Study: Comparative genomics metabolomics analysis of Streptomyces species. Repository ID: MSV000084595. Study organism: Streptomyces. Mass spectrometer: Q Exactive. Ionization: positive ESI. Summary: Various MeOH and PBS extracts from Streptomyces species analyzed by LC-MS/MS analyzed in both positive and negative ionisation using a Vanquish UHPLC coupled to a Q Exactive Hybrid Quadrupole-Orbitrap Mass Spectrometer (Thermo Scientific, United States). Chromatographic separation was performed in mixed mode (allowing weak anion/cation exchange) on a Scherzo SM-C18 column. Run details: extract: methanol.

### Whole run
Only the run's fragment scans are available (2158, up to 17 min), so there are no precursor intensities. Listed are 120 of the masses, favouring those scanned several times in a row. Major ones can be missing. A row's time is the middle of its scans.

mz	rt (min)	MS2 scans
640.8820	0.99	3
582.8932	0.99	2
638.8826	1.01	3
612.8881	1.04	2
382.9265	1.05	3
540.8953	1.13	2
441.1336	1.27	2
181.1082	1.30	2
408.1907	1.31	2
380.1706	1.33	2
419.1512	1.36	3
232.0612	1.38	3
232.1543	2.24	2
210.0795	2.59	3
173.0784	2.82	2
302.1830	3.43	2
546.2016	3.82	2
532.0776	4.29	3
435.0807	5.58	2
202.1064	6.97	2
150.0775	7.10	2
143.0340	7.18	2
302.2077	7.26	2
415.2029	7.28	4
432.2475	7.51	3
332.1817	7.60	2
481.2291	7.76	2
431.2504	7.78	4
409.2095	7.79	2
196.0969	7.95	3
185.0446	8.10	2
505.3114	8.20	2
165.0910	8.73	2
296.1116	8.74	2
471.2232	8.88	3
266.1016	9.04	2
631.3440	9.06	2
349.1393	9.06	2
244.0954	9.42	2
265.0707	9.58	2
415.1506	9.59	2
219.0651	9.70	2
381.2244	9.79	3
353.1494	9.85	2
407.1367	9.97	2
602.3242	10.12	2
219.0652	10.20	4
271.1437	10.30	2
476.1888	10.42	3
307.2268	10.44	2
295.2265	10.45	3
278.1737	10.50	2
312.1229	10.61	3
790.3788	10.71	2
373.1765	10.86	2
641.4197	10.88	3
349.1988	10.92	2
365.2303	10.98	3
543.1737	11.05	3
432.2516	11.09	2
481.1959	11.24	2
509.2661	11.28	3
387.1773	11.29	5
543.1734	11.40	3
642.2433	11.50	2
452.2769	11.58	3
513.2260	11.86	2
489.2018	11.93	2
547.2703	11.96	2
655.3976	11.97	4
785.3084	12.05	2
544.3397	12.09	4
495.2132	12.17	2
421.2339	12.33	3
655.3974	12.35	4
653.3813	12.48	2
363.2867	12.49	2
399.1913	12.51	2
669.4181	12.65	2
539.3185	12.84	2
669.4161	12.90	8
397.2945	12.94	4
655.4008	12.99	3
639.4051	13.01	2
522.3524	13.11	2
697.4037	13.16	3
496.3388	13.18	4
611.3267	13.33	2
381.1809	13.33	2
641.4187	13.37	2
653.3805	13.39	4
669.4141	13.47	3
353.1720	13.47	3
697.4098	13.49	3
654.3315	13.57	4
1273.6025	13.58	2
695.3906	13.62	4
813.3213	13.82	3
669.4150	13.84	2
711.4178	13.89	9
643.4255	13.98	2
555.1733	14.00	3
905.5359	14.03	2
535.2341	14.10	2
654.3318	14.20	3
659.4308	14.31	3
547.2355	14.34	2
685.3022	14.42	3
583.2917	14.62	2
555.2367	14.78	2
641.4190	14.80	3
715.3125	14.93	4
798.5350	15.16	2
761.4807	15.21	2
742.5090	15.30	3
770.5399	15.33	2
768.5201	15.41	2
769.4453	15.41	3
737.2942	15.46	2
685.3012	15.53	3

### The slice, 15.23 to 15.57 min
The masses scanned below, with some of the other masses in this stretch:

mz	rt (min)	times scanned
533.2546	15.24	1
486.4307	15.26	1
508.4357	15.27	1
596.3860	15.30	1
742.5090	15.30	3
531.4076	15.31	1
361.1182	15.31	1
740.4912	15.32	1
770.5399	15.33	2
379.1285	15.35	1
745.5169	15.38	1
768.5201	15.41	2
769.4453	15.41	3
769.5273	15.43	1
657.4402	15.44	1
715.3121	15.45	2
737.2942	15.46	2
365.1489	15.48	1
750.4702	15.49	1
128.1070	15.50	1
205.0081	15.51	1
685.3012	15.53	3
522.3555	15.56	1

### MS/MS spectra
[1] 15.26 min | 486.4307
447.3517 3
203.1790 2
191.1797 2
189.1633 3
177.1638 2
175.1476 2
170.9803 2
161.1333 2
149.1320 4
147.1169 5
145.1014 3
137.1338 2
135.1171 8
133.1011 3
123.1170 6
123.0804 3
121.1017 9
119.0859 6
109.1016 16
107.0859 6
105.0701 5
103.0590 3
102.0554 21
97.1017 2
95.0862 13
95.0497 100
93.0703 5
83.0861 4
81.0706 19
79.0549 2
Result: Best ion formula, uncertain: C32H56NO2+.
Assigned peaks:
- 149.1320 C11H17+
- 147.1169 C11H15+
- 135.1171 C10H15+
- 123.1170 C9H15+
- 121.1017 C9H13+
- 119.0859 C9H11+
- 109.1016 C8H13+
- 107.0859 C8H11+
- 105.0701 C8H9+
- 95.0862 C7H11+
- 95.0497 C6H7O+
- 93.0703 C7H9+
- 81.0706 C6H9+

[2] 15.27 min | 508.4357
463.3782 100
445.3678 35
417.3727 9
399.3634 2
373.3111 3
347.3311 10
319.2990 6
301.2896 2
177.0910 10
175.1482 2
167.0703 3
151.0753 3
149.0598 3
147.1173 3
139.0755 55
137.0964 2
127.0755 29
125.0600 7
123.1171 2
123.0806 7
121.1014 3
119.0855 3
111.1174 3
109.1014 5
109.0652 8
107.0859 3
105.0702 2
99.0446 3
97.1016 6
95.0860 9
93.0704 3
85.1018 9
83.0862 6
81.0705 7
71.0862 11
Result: Best ion formula, uncertain: C31H58NO4+.
Assigned peaks:
- 463.3782 C29H51O4+
- 445.3678 C29H49O3+
- 417.3727 C28H49O2+
- 347.3311 C24H43O+
- 177.0910 C11H13O2+
- 139.0755 C8H11O2+
- 127.0755 C7H11O2+
- 125.0600 C7H9O2+
- 123.0806 C8H11O+
- 109.1014 C8H13+
- 109.0652 C7H9O+
- 97.1016 C7H13+
- 95.0860 C7H11+
- 85.1018 C6H13+
- 83.0862 C6H11+
- 81.0705 C6H9+
- 71.0862 C5H11+

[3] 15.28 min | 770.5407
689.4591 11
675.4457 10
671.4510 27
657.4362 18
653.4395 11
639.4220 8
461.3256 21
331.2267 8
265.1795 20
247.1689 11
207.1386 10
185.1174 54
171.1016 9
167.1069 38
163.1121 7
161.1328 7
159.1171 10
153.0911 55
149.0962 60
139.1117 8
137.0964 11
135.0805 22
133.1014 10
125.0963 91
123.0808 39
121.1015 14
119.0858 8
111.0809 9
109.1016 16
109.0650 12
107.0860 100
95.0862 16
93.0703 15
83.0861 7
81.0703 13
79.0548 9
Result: Likely formula C42H72O11 ([M+NH4]+, ion C42H76NO11+).
Assigned peaks:
- 657.4362 C39H61O8+
- 331.2267 C21H31O3+
- 247.1689 C16H23O2+
- 207.1386 C13H19O2+
- 185.1174 C10H17O3+
- 171.1016 C9H15O3+
- 167.1069 C10H15O2+
- 163.1121 C11H15O+
- 161.1328 C12H17+
- 159.1171 C12H15+
- 153.0911 C9H13O2+
- 149.0962 C10H13O+
- 139.1117 C9H15O+
- 137.0964 C9H13O+
- 135.0805 C9H11O+
- 133.1014 C10H13+
- 125.0963 C8H13O+
- 123.0808 C8H11O+
- 121.1015 C9H13+
- 119.0858 C9H11+
- 111.0809 C7H11O+
- 109.1016 C8H13+
- 109.0650 C7H9O+
- 107.0860 C8H11+
- 95.0862 C7H11+
- 93.0703 C7H9+
- 83.0861 C6H11+
- 81.0703 C6H9+
- 79.0548 C6H7+

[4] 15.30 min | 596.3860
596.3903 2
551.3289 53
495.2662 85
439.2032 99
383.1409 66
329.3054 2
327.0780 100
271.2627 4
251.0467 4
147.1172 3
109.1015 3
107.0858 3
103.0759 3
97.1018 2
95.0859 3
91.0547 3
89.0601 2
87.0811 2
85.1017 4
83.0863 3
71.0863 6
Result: Best ion formula, uncertain: C36H55NO4P+. The call may need more than this one scan.
Assigned peaks:
- 596.3903 C36H55NO4P+ (precursor)
- 551.3289 C34H48O4P+
- 495.2662 C30H40O4P+
- 439.2032 C26H32O4P+
- 383.1409 C22H24O4P+
- 327.0780 C18H16O4P+
- 85.1017 C6H13+
- 71.0863 C5H11+

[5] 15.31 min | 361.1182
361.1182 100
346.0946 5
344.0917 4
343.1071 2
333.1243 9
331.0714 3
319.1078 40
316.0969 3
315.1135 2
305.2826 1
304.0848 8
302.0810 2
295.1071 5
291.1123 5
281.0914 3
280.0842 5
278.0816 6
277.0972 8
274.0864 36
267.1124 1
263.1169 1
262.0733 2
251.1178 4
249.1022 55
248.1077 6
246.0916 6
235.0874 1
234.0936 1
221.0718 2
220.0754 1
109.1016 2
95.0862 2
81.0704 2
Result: The ion is C21H17N2O4+.
Assigned peaks:
- 361.1182 C21H17N2O4+ (precursor)
- 344.0917 C21H14NO4+
- 333.1243 C20H17N2O3+
- 331.0714 C19H11N2O4+
- 319.1078 C19H15N2O3+
- 316.0969 C20H14NO3+
- 304.0848 C18H12N2O3+•
- 278.0816 C17H12NO3+
- 277.0972 C17H13N2O2+
- 274.0864 C18H12NO2+
- 249.1022 C16H13N2O+
- 248.1077 C17H14NO+
- 246.0916 C17H12NO+

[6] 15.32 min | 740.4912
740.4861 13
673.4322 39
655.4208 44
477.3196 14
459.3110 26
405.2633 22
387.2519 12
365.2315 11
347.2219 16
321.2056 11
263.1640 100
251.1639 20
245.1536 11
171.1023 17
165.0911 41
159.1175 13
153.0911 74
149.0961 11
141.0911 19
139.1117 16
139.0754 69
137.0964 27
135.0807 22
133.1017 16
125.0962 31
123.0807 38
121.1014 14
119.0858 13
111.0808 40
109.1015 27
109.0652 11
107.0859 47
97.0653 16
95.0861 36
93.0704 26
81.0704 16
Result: Likely formula C40H66O11 ([M+NH4]+, ion C40H70NO11+).
Assigned peaks:
- 673.4322 C39H61O9+
- 655.4208 C39H59O8+
- 459.3110 C28H43O5+
- 347.2219 C21H31O4+
- 263.1640 C16H23O3+
- 251.1639 C15H23O3+
- 245.1536 C16H21O2+
- 171.1023 C9H15O3+
- 165.0911 C10H13O2+
- 159.1175 C12H15+
- 153.0911 C9H13O2+
- 149.0961 C10H13O+
- 141.0911 C8H13O2+
- 139.1117 C9H15O+
- 139.0754 C8H11O2+
- 137.0964 C9H13O+
- 135.0807 C9H11O+
- 133.1017 C10H13+
- 125.0962 C8H13O+
- 123.0807 C8H11O+
- 121.1014 C9H13+
- 119.0858 C9H11+
- 111.0808 C7H11O+
- 109.1015 C8H13+
- 109.0652 C7H9O+
- 107.0859 C8H11+
- 97.0653 C6H9O+
- 95.0861 C7H11+
- 93.0704 C7H9+
- 81.0704 C6H9+

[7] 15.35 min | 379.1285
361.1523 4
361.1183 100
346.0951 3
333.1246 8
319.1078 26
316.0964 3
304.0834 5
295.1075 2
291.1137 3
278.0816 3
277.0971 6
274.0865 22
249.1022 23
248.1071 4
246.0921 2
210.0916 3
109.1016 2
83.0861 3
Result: Likely formula C21H18N2O5 ([M+H]+, ion C21H19N2O5+).
Assigned peaks:
- 361.1183 C21H17N2O4+
- 333.1246 C20H17N2O3+
- 319.1078 C19H15N2O3+
- 277.0971 C17H13N2O2+
- 274.0865 C18H12NO2+
- 249.1022 C16H13N2O+
- 248.1071 C17H14NO+

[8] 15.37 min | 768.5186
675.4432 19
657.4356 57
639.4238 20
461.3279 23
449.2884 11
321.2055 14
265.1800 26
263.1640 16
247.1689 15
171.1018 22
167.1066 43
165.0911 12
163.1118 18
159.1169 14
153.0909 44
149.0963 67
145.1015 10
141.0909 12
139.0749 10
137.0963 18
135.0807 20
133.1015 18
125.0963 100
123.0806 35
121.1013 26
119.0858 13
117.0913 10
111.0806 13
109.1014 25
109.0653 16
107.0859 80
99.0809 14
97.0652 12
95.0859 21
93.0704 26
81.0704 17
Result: Small ions: 171.1018 C9H15O3+, 163.1118 C11H15O+, 159.1169 C12H15+, 149.0963 C10H13O+, 145.1015 C11H13+, 141.0909 C8H13O2+, 137.0963 C9H13O+, 135.0807 C9H11O+, 133.1015 C10H13+, 125.0963 C8H13O+, 123.0806 C8H11O+, 121.1013 C9H13+, 119.0858 C9H11+, 117.0913 C6H13O2+, 111.0806 C7H11O+, 109.1014 C8H13+, 109.0653 C7H9O+, 107.0859 C8H11+, 99.0809 C6H11O+, 97.0652 C6H9O+, 95.0859 C7H11+, 93.0704 C7H9+, 81.0704 C6H9+. No confident formula. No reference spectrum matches.

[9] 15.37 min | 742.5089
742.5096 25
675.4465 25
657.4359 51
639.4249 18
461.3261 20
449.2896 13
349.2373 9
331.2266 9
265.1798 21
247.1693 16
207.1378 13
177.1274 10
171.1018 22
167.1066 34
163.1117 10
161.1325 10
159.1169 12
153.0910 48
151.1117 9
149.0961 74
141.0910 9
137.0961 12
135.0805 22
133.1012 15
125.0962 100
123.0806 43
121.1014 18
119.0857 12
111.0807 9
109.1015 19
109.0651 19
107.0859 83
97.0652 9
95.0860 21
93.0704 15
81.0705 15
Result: [M+NH4]+ of C40H68O11; best candidate, uncertain: Nigericin, COC1CC(CC2CCC(C)C(C(C)C(=O)O)O2)OC2(OC(C)(C3CCC(C)(C4OC(C5OC(O)(CO)C(C)CC5C)CC4C)O3)CC2C)C1C.
Chance of each structure for C40H68O11 [M+NH4]+:
- Nigericin, COC1CC(CC2CCC(C)C(C(C)C(=O)O)O2)OC2(OC(C)(C3CCC(C)(C4OC(C5OC(O)(CO)C(C)CC5C)CC4C)O3)CC2C)C1C (0.53)
- Abierixin, COC1CC(CC(O)CCC(C)C=C(C)C(=O)O)OC2(OC(C)(C3CCC(C)(C4OC(C5OC(O)(CO)C(C)CC5C)CC4C)O3)CC2C)C1C (0.12)
- CC1CC(C)C(O)(CO)OC1C1CC(C)C(C2(C)CCC(C3(C)CC(C)C4(OC(CC5CCC(C)C(C(C)C(=O)O)O5)CC(CO)C4C)O3)O2)O1 (0.04)
- none of these (0.31)
Assigned peaks:
- 742.5096 C40H72NO11+ (precursor)
- 675.4465 C39H63O9+
- 657.4359 C39H61O8+
- 461.3261 C28H45O5+
- 449.2896 C26H41O6+
- 349.2373 C21H33O4+
- 265.1798 C16H25O3+
- 247.1693 C16H23O2+
- 207.1378 C13H19O2+
- 177.1274 C12H17O+
- 171.1018 C9H15O3+
- 167.1066 C10H15O2+
- 163.1117 C11H15O+
- 161.1325 C12H17+
- 159.1169 C12H15+
- 153.0910 C9H13O2+
- 151.1117 C10H15O+
- 149.0961 C10H13O+
- 141.0910 C8H13O2+
- 137.0961 C9H13O+
- 135.0805 C9H11O+
- 133.1012 C10H13+
- 125.0962 C8H13O+
- 123.0806 C8H11O+
- 121.1014 C9H13+
- 119.0857 C9H11+
- 111.0807 C7H11O+
- 109.1015 C8H13+
- 109.0651 C7H9O+
- 107.0859 C8H11+
- 97.0652 C6H9O+
- 95.0860 C7H11+
- 93.0704 C7H9+
- 81.0705 C6H9+

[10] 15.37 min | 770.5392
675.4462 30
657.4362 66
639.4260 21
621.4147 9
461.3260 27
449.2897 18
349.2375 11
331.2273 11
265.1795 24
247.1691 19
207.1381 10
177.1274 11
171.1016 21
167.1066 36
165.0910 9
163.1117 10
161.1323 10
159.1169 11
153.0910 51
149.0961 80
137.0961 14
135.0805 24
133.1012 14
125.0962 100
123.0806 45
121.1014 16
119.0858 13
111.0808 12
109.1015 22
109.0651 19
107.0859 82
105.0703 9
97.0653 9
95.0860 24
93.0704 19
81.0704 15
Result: Likely formula C42H72O11 ([M+NH4]+, ion C42H76NO11+).
Assigned peaks:
- 657.4362 C39H61O8+
- 639.4260 C39H59O7+
- 461.3260 C28H45O5+
- 449.2897 C26H41O6+
- 349.2375 C21H33O4+
- 331.2273 C21H31O3+
- 247.1691 C16H23O2+
- 207.1381 C13H19O2+
- 177.1274 C12H17O+
- 171.1016 C9H15O3+
- 167.1066 C10H15O2+
- 165.0910 C10H13O2+
- 163.1117 C11H15O+
- 161.1323 C12H17+
- 159.1169 C12H15+
- 153.0910 C9H13O2+
- 149.0961 C10H13O+
- 137.0961 C9H13O+
- 135.0805 C9H11O+
- 133.1012 C10H13+
- 125.0962 C8H13O+
- 123.0806 C8H11O+
- 121.1014 C9H13+
- 119.0858 C9H11+
- 111.0808 C7H11O+
- 109.1015 C8H13+
- 109.0651 C7H9O+
- 107.0859 C8H11+
- 105.0703 C8H9+
- 97.0653 C6H9O+
- 95.0860 C7H11+
- 93.0704 C7H9+
- 81.0704 C6H9+

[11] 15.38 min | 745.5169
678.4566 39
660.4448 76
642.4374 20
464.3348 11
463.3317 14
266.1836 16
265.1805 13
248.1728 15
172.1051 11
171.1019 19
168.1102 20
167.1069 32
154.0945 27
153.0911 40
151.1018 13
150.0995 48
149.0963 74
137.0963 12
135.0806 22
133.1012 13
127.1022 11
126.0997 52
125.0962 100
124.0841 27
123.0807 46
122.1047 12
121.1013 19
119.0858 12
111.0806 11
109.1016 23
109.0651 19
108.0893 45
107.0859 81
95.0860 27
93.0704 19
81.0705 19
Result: Small ions: 171.1019 C9H15O3+, 149.0963 C10H13O+, 137.0963 C9H13O+, 135.0806 C9H11O+, 133.1012 C10H13+, 125.0962 C8H13O+, 123.0807 C8H11O+, 121.1013 C9H13+, 119.0858 C9H11+, 111.0806 C7H11O+, 109.1016 C8H13+, 109.0651 C7H9O+, 107.0859 C8H11+, 95.0860 C7H11+, 93.0704 C7H9+, 81.0705 C6H9+. No confident formula. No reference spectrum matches.

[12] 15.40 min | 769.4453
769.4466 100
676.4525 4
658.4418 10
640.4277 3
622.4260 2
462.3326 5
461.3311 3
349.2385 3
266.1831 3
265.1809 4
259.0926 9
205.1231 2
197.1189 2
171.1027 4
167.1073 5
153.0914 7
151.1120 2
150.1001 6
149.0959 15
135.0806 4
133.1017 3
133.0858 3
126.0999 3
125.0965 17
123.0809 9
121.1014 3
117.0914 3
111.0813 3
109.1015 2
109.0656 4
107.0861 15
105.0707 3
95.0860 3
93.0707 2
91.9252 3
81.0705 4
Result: Small ions: 167.1073 C10H15O2+, 153.0914 C9H13O2+, 151.1120 C10H15O+, 135.0806 C9H11O+, 133.1017 C10H13+, 133.0858 C6H13O3+, 125.0965 C8H13O+, 123.0809 C8H11O+, 121.1014 C9H13+, 117.0914 C6H13O2+, 109.1015 C8H13+, 109.0656 C7H9O+, 107.0861 C8H11+, 95.0860 C7H11+, 81.0705 C6H9+. No confident formula. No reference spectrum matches.

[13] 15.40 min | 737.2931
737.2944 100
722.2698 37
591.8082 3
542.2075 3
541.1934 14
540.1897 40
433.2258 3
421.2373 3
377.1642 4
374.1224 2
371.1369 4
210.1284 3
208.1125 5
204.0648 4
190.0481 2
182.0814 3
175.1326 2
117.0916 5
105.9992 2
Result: Small ions: 117.0916 C6H13O2+. Tentative formulas, best first: C39H49N2O8S2+ 0.35. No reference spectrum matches.

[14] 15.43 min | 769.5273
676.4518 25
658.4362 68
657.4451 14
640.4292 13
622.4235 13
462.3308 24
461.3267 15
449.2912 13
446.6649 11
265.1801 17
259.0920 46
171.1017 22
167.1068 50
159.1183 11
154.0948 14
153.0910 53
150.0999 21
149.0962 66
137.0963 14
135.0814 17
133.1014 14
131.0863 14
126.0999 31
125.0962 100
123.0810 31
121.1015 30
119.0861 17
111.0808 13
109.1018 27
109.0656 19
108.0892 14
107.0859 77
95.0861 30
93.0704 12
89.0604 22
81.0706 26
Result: Small ions: 171.1017 C9H15O3+, 149.0962 C10H13O+, 137.0963 C9H13O+, 133.1014 C10H13+, 131.0863 C10H11+, 125.0962 C8H13O+, 123.0810 C8H11O+, 121.1015 C9H13+, 119.0861 C9H11+, 111.0808 C7H11O+, 109.1018 C8H13+, 109.0656 C7H9O+, 107.0859 C8H11+, 95.0861 C7H11+, 93.0704 C7H9+, 89.0604 C4H9O2+, 81.0706 C6H9+. No confident formula. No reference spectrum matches.

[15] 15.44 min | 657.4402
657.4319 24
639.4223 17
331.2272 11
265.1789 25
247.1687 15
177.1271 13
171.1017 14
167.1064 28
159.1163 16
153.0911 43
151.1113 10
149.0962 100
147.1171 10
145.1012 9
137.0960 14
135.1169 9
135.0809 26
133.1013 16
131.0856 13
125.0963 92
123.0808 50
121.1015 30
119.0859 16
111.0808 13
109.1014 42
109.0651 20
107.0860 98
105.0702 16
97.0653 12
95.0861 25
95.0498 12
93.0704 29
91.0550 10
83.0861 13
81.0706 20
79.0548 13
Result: Small ions: 171.1017 C9H15O3+, 149.0962 C10H13O+, 147.1171 C11H15+, 145.1012 C11H13+, 135.1169 C10H15+, 135.0809 C9H11O+, 133.1013 C10H13+, 131.0856 C10H11+, 125.0963 C8H13O+, 123.0808 C8H11O+, 121.1015 C9H13+, 119.0859 C9H11+, 111.0808 C7H11O+, 109.1014 C8H13+, 109.0651 C7H9O+, 107.0860 C8H11+, 105.0702 C8H9+, 97.0653 C6H9O+, 95.0861 C7H11+, 95.0498 C6H7O+, 93.0704 C7H9+, 91.0550 C7H7+, 83.0861 C6H11+, 81.0706 C6H9+, 79.0548 C6H7+. No confident formula. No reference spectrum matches.

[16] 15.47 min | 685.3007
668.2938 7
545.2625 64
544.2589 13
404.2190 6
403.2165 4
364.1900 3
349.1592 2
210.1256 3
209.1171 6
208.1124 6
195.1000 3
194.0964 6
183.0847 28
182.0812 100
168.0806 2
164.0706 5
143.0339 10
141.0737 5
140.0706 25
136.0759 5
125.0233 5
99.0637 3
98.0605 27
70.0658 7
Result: Small ions: 140.0706 C7H10NO2+, 136.0759 C8H10NO+, 98.0605 C5H8NO+. No confident formula. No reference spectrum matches.

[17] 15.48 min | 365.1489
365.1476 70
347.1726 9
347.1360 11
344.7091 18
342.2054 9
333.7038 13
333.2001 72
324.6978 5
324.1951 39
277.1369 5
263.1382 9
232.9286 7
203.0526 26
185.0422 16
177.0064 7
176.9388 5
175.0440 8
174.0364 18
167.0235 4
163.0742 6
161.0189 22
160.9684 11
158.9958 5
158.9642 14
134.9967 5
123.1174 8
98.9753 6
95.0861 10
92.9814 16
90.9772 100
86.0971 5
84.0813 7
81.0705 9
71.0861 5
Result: Small ions: 123.1174 C9H15+, 95.0861 C7H11+, 86.0971 C5H12N+, 84.0813 C5H10N+, 81.0705 C6H9+, 71.0861 C5H11+. No confident formula. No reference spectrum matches.

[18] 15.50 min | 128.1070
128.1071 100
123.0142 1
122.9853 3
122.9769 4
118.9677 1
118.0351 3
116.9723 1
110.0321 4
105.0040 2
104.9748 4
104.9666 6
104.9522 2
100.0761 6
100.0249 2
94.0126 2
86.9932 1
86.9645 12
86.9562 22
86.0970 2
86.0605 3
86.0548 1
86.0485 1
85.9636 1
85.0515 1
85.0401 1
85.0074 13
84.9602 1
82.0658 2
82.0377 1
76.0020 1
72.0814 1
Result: Best ion formula, uncertain: C7H14NO+.

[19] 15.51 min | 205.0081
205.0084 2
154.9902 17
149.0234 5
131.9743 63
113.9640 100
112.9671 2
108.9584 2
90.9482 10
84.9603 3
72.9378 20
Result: Reads as inorganic or metal-containing ion.

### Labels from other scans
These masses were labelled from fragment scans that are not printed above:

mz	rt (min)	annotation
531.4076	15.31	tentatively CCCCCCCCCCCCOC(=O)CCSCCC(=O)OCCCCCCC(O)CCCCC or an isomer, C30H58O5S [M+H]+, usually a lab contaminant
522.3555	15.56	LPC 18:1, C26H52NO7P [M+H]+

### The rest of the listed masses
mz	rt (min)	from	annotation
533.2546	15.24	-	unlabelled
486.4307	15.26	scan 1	tentatively C32H56NO2+
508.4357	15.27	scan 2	tentatively C31H58NO4+
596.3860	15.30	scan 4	tentatively C36H55NO4P+
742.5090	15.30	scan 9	tentatively Nigericin, C40H68O11 [M+NH4]+
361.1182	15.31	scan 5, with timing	probably [M+H-H2O]+ of the molecule that gives 379.1285 (C21H18N2O5)
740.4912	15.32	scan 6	probably C40H66O11 [M+NH4]+
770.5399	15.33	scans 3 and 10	probably C42H72O11 [M+NH4]+
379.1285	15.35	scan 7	probably C21H18N2O5 [M+H]+
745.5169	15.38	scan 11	unlabelled
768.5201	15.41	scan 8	unlabelled
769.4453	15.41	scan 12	unlabelled
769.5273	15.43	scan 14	unlabelled
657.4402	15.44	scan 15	unlabelled
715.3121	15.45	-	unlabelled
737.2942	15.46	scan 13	unlabelled
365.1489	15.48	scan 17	unlabelled
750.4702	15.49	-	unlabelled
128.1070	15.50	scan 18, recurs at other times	tentatively C7H14NO+ (perhaps background, or a peak's tail)
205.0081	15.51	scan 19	probably an inorganic or metal-containing ion
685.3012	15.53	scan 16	unlabelled

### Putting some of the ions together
- At 15.35 min, 2 masses probably come from one molecule, C21H18N2O5: 379.1285 [M+H]+ and 361.1182 [M+H-H2O]+.